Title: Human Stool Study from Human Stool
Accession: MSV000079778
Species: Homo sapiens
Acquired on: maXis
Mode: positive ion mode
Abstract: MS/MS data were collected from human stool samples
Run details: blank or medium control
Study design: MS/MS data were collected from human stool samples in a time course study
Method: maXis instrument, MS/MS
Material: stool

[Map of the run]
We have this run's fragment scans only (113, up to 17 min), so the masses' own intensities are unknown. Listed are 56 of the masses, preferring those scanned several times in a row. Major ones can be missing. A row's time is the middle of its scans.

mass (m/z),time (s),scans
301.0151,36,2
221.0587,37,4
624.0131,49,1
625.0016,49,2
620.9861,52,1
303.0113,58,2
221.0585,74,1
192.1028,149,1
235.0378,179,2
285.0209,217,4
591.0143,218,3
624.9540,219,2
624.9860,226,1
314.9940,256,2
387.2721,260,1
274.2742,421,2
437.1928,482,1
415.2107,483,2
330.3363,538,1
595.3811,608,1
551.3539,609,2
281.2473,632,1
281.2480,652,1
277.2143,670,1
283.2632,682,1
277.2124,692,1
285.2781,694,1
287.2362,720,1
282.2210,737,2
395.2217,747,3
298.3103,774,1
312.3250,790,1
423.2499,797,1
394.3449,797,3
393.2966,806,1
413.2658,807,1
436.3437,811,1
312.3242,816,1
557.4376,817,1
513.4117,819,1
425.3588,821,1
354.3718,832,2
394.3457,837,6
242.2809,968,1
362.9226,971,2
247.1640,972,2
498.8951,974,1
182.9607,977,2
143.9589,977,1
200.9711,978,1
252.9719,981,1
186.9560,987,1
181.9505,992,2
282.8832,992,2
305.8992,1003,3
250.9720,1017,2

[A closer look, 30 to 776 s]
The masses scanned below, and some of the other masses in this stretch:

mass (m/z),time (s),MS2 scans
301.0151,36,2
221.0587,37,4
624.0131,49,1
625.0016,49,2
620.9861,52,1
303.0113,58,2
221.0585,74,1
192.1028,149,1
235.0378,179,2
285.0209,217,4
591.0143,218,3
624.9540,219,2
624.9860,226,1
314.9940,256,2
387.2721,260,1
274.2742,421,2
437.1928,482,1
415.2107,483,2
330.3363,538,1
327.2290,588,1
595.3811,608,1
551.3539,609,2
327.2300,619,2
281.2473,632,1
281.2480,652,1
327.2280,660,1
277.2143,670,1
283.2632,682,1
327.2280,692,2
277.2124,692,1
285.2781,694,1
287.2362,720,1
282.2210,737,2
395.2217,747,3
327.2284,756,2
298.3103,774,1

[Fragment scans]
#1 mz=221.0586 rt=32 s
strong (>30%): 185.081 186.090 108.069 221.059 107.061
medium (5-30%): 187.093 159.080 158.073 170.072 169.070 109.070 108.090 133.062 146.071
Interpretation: Likely formula C10H9ClN4 ([M+H]+, ion C10H10ClN4+). A better scan would help confirm this. Confidence 0.91.
Structure candidates for C10H9ClN4 [M+H]+, most likely first: 4-N-(6-chloropyridazin-3-yl)benzene-1,4-diamine, Nc1ccc(Nc2ccc(Cl)nn2)cc1, p=26% | 4-N-(5-chloropyrimidin-2-yl)benzene-1,4-diamine, Nc1ccc(Nc2ncc(Cl)cn2)cc1, p=4% | Nc1ccc(Nc2nccc(Cl)n2)cc1 (in silico), p=3% | other, p=67%
Peak formulas, by exact mass: 221.059 C10H10ClN4+ precursor | 185.081 C10H9N4+ (HCl lost) | 170.072 C10H8N3+ (H2ClN lost) | 158.073 C9H8N3+ (CH2ClN lost) | 146.071 C8H8N3+ (C2H2ClN lost) | 107.061 C6H7N2+ (C4H3ClN2 lost)

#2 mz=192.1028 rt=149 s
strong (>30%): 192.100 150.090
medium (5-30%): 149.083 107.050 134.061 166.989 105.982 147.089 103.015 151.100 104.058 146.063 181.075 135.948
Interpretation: Best ion formula, uncertain: C11H14NO2+.

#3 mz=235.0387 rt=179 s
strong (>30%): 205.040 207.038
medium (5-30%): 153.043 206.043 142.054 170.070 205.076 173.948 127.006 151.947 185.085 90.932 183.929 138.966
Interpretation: Best ion formula, uncertain: C10H8ClN4O+.

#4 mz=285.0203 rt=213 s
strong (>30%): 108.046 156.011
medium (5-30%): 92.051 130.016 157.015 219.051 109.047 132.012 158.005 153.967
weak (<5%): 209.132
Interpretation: [M+H]+ of C10H9ClN4O2S, probably Sulfachloropyridazine, Nc1ccc(S(=O)(=O)Nc2ccc(Cl)nn2)cc1. Confidence 0.80. Class: Benzene and substituted derivatives.
Structure candidates for C10H9ClN4O2S [M+H]+, most likely first: Sulfachloropyridazine, Nc1ccc(S(=O)(=O)Nc2ccc(Cl)nn2)cc1, p=80% | Sulfaclozine, Nc1ccc(S(=O)(=O)Nc2cncc(Cl)n2)cc1, p=5% | other, p=15%
Peak formulas, by exact mass: 156.011 C6H6NO2S+ (*S(=O)(=O)c1ccc(N)cc1) | 132.012 C4H6NO2S+ (C6H4ClN3 lost) | 130.016 C4H5ClN3+ (*Nc1ccc(Cl)nn1) | 92.051 C6H6N+ (*c1ccc(N)cc1)

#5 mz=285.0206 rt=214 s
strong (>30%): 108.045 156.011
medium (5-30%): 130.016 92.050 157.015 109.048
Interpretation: [M+H]+ of C10H9ClN4O2S, probably Sulfachloropyridazine, Nc1ccc(S(=O)(=O)Nc2ccc(Cl)nn2)cc1. Confidence 0.90. Class: Benzene and substituted derivatives.
Structure candidates for C10H9ClN4O2S [M+H]+, most likely first: Sulfachloropyridazine, Nc1ccc(S(=O)(=O)Nc2ccc(Cl)nn2)cc1, p=90% | Sulfaclozine, Nc1ccc(S(=O)(=O)Nc2cncc(Cl)n2)cc1, p=4% | other, p=6%
Peak formulas, by exact mass: 156.011 C6H6NO2S+ (*S(=O)(=O)c1ccc(N)cc1) | 130.016 C4H5ClN3+ (*Nc1ccc(Cl)nn1) | 108.045 C6H6NO+ (C4H4ClN3OS lost) | 92.050 C6H6N+ (*c1ccc(N)cc1)

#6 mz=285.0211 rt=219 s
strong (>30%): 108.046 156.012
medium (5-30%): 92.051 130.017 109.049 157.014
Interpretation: [M+H]+ of C10H9ClN4O2S, probably Sulfachloropyridazine, Nc1ccc(S(=O)(=O)Nc2ccc(Cl)nn2)cc1. Confidence 0.84. Class: Benzene and substituted derivatives.
Structure candidates for C10H9ClN4O2S [M+H]+, most likely first: Sulfachloropyridazine, Nc1ccc(S(=O)(=O)Nc2ccc(Cl)nn2)cc1, p=84% | Sulfaclozine, Nc1ccc(S(=O)(=O)Nc2cncc(Cl)n2)cc1, p=6% | other, p=10%
Peak formulas, by exact mass: 156.012 C6H6NO2S+ (*S(=O)(=O)c1ccc(N)cc1) | 130.017 C4H5ClN3+ (*Nc1ccc(Cl)nn1) | 108.046 C6H6NO+ (C4H4ClN3OS lost) | 92.051 C6H6N+ (*c1ccc(N)cc1)

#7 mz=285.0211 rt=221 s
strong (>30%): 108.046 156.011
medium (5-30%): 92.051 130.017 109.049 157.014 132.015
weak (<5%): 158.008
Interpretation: [M+H]+ of C10H9ClN4O2S, probably Sulfachloropyridazine, Nc1ccc(S(=O)(=O)Nc2ccc(Cl)nn2)cc1. Confidence 0.84. Class: Benzene and substituted derivatives.
Structure candidates for C10H9ClN4O2S [M+H]+, most likely first: Sulfachloropyridazine, Nc1ccc(S(=O)(=O)Nc2ccc(Cl)nn2)cc1, p=84% | Sulfaclozine, Nc1ccc(S(=O)(=O)Nc2cncc(Cl)n2)cc1, p=6% | other, p=10%
Peak formulas, by exact mass: 156.011 C6H6NO2S+ (*S(=O)(=O)c1ccc(N)cc1) | 130.017 C4H5ClN3+ (*Nc1ccc(Cl)nn1) | 108.046 C6H6NO+ (C4H4ClN3OS lost) | 92.051 C6H6N+ (*c1ccc(N)cc1)

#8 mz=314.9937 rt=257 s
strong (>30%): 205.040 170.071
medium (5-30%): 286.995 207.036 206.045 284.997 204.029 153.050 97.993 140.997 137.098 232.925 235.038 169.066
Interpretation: Losses from the precursor: SO3 to 235.038. No confident formula. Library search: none.

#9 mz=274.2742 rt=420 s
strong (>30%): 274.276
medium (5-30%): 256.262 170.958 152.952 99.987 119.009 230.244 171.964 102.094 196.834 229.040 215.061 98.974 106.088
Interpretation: Best ion formula, uncertain: C16H36NO2+.

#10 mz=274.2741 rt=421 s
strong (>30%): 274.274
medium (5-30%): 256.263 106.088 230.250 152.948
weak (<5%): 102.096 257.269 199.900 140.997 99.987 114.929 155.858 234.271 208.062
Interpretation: Composition C16H36NO2+; not identified further. Confidence 0.94.
Structure candidates, most likely first: Palmitic acid, CCCCCCCCCCCCCCCC(=O)O as [M+NH4]+, p=26% | Lauryldiethanolamine, CCCCCCCCCCCCN(CCO)CCO as [M+H]+, p=12% | Methyl pentadecanoate, CCCCCCCCCCCCCCC(=O)OC as [M+NH4]+, p=3% | other, p=59%
Peak formulas, by exact mass: 274.274 C16H36NO2+ precursor | 256.263 C16H34NO+ (H2O lost) | 230.250 C14H32NO+ (C2H4O lost) | 106.088 C4H12NO2+ (C12H24 lost)

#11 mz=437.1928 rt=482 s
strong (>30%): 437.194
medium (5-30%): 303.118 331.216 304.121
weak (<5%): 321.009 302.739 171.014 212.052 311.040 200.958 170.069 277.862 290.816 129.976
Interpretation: Best ion formula, uncertain: C24H30NaO6+. Another ion of the same compound would help confirm this.

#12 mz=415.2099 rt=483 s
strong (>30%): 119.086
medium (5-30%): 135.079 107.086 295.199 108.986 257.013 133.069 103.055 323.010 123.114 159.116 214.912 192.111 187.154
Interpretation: Likely formula C24H30O6 ([M+H]+, ion C24H31O6+). A better scan would help confirm this. Confidence 0.78.
Structure candidates, most likely first: COCC(Cc1ccc(OC)c(OC)c1)C(COC)Cc1cc(OC)c2c(c1)OCO2 as [M+H-H2O]+, p=12% | Dimethyldibenzylidene sorbitol, Cc1ccc(C2OC3COC(c4ccc(C)c(C)c4)OC3C(C(O)CO)O2)cc1C as [M+H]+, p=3% | other, p=85%
Peak formulas, by exact mass: 159.116 C12H15+ | 119.086 C9H11+ | 107.086 C8H11+ | 103.055 C8H7+

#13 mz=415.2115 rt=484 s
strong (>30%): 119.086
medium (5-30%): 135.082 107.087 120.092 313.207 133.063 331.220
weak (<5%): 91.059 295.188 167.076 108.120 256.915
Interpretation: Likely formula C24H30O6 ([M+H]+, ion C24H31O6+). Confidence 0.79.
Peak formulas, by exact mass: 295.188 C17H27O4+ (C7H4O2 lost) | 135.082 C9H11O+ | 119.086 C9H11+ | 107.087 C8H11+

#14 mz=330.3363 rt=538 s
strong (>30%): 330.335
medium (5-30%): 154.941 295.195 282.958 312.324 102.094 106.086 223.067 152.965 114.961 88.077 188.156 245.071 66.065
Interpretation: Best ion formula, uncertain: C20H44NO2+. Some main peaks are unassigned, so the spectrum may be mixed.

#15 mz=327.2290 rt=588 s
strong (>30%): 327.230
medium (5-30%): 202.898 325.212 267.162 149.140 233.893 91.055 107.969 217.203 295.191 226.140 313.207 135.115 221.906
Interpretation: Best ion formula, uncertain: C20H32NaO2+. A better scan would help confirm this. Some main peaks are unassigned, so the spectrum may be mixed.

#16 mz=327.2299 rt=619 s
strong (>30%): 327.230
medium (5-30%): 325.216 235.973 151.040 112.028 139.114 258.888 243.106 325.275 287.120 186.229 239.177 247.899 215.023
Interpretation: Best ion formula, uncertain: C20H32NaO2+. A better scan would help confirm this.

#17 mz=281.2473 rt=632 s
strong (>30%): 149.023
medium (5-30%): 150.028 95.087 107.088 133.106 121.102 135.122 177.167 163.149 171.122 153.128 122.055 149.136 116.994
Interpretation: Best ion formula, uncertain: C18H33O2+. A better scan would help confirm this. Some main peaks are unassigned, so the spectrum may be mixed.

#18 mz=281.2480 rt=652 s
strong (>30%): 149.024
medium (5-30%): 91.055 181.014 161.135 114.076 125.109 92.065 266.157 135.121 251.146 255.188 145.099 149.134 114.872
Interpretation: Best ion formula, uncertain: C18H33O2+. A better scan would help confirm this. Some main peaks are unassigned, so the spectrum may be mixed.

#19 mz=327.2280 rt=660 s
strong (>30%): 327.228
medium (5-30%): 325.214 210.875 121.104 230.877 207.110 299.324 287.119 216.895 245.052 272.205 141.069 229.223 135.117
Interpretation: Composition C20H32NaO2+; not identified further. Another ion of the same compound would help confirm this.

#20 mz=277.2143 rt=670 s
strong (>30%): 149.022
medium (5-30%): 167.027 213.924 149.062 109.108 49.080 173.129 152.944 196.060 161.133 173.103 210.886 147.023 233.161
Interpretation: Best ion formula, uncertain: C18H29O2+. A better scan would help confirm this. Some main peaks are unassigned, so the spectrum may be mixed.

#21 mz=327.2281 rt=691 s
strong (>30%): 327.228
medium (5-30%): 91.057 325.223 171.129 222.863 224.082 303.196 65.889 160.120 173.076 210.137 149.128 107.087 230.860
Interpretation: Best ion formula, uncertain: C20H32NaO2+. A better scan would help confirm this. Some main peaks are unassigned, so the spectrum may be mixed.

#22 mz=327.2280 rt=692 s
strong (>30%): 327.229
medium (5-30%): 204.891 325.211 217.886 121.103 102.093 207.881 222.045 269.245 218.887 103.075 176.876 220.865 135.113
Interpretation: Best ion formula, uncertain: C20H32NaO2+. A better scan would help confirm this. Some main peaks are unassigned, so the spectrum may be mixed.

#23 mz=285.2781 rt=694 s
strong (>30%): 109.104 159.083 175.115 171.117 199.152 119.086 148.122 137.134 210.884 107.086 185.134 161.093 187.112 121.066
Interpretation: Best ion formula, uncertain: C18H37O2+. A better scan would help confirm this. Some main peaks are unassigned, so the spectrum may be mixed.

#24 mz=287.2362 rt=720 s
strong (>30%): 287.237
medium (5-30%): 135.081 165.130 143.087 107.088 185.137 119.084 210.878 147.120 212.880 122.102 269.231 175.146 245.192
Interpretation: Composition C20H31O+; not identified further. Some main peaks are unassigned, so the spectrum may be mixed.

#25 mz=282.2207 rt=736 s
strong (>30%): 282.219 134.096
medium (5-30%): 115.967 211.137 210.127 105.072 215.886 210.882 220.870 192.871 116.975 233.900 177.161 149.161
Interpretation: Best ion formula, uncertain: C20H28N+. A better scan would help confirm this.

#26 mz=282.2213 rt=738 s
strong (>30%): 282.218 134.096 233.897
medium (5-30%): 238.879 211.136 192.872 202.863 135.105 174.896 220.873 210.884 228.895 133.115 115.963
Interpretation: No confident formula. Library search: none.

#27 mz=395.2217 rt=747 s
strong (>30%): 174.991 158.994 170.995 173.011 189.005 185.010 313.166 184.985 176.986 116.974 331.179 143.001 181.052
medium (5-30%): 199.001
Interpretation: Likely metal adduct ion. A better scan would help confirm this. Confidence 0.60.

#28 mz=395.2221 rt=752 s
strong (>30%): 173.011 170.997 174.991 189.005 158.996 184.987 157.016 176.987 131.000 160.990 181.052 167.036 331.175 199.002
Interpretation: Likely metal adduct ion. A better scan would help confirm this. Confidence 0.62.

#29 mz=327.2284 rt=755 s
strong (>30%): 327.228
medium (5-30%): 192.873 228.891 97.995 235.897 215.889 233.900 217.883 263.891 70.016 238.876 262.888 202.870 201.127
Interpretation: Best ion formula, uncertain: C20H32NaO2+. A better scan would help confirm this. Some main peaks are unassigned, so the spectrum may be mixed.

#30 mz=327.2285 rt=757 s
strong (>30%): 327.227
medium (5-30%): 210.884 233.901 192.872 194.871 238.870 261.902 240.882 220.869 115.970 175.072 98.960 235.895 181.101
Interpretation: Best ion formula, uncertain: C20H32NaO2+. Another ion of the same compound would help confirm this. Some main peaks are unassigned, so the spectrum may be mixed.

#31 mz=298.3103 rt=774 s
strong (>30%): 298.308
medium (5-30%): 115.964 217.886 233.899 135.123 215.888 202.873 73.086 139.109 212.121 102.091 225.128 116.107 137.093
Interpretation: Best ion formula, uncertain: C19H40NO+. Some main peaks are unassigned, so the spectrum may be mixed.

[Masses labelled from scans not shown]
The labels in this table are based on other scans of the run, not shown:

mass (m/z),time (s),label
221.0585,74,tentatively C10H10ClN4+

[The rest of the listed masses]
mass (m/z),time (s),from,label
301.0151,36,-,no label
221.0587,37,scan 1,probably C10H9ClN4 [M+H]+
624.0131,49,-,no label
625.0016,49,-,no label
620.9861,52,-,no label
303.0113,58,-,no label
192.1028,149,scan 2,tentatively C11H14NO2+
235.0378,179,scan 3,tentatively C10H8ClN4O+
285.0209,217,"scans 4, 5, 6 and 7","likely Sulfachloropyridazine, C10H9ClN4O2S [M+H]+, often an added standard"
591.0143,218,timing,"probably [2M+Na]+ of the molecule that gives 285.0209 (likely Sulfachloropyridazine), often an added standard"
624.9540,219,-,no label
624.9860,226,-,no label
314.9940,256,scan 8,no label
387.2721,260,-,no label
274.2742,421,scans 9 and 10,tentatively C16H36NO2+
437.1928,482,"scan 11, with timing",probably [M+Na]+ of the molecule that gives 415.2107 (C24H30O6)
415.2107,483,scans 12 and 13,probably C24H30O6 [M+H]+
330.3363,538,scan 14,tentatively C20H44NO2+ (the spectrum may be mixed)
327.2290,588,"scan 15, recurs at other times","tentatively C20H32NaO2+ (the spectrum may be mixed) (perhaps background, or a peak's tail)"
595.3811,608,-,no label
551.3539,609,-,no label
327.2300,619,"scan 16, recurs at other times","tentatively C20H32NaO2+ (perhaps background, or a peak's tail)"
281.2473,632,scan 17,tentatively C18H33O2+ (the spectrum may be mixed)
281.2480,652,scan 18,tentatively C18H33O2+ (the spectrum may be mixed)
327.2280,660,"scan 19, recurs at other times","probably C20H32NaO2+ (perhaps background, or a peak's tail)"
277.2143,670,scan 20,tentatively C18H29O2+ (the spectrum may be mixed)
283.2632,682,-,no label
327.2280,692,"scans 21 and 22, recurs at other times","tentatively C20H32NaO2+ (the spectrum may be mixed) (perhaps background, or a peak's tail)"
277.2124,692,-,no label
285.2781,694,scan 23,tentatively C18H37O2+ (the spectrum may be mixed)
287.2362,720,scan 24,probably C20H31O+ (the spectrum may be mixed)
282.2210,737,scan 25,tentatively C20H28N+
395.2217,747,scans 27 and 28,probably a metal adduct ion
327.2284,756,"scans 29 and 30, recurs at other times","tentatively C20H32NaO2+ (the spectrum may be mixed) (perhaps background, or a peak's tail)"
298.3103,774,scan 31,tentatively C19H40NO+ (the spectrum may be mixed)

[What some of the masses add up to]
- At 217 s, 2 masses probably come from one molecule, likely Sulfachloropyridazine (C10H9ClN4O2S), often an added standard: 285.0209 [M+H]+ and 591.0143 [2M+Na]+.
- At 483 s, 2 masses probably come from one molecule, C24H30O6: 415.2107 [M+H]+ and 437.1928 [M+Na]+.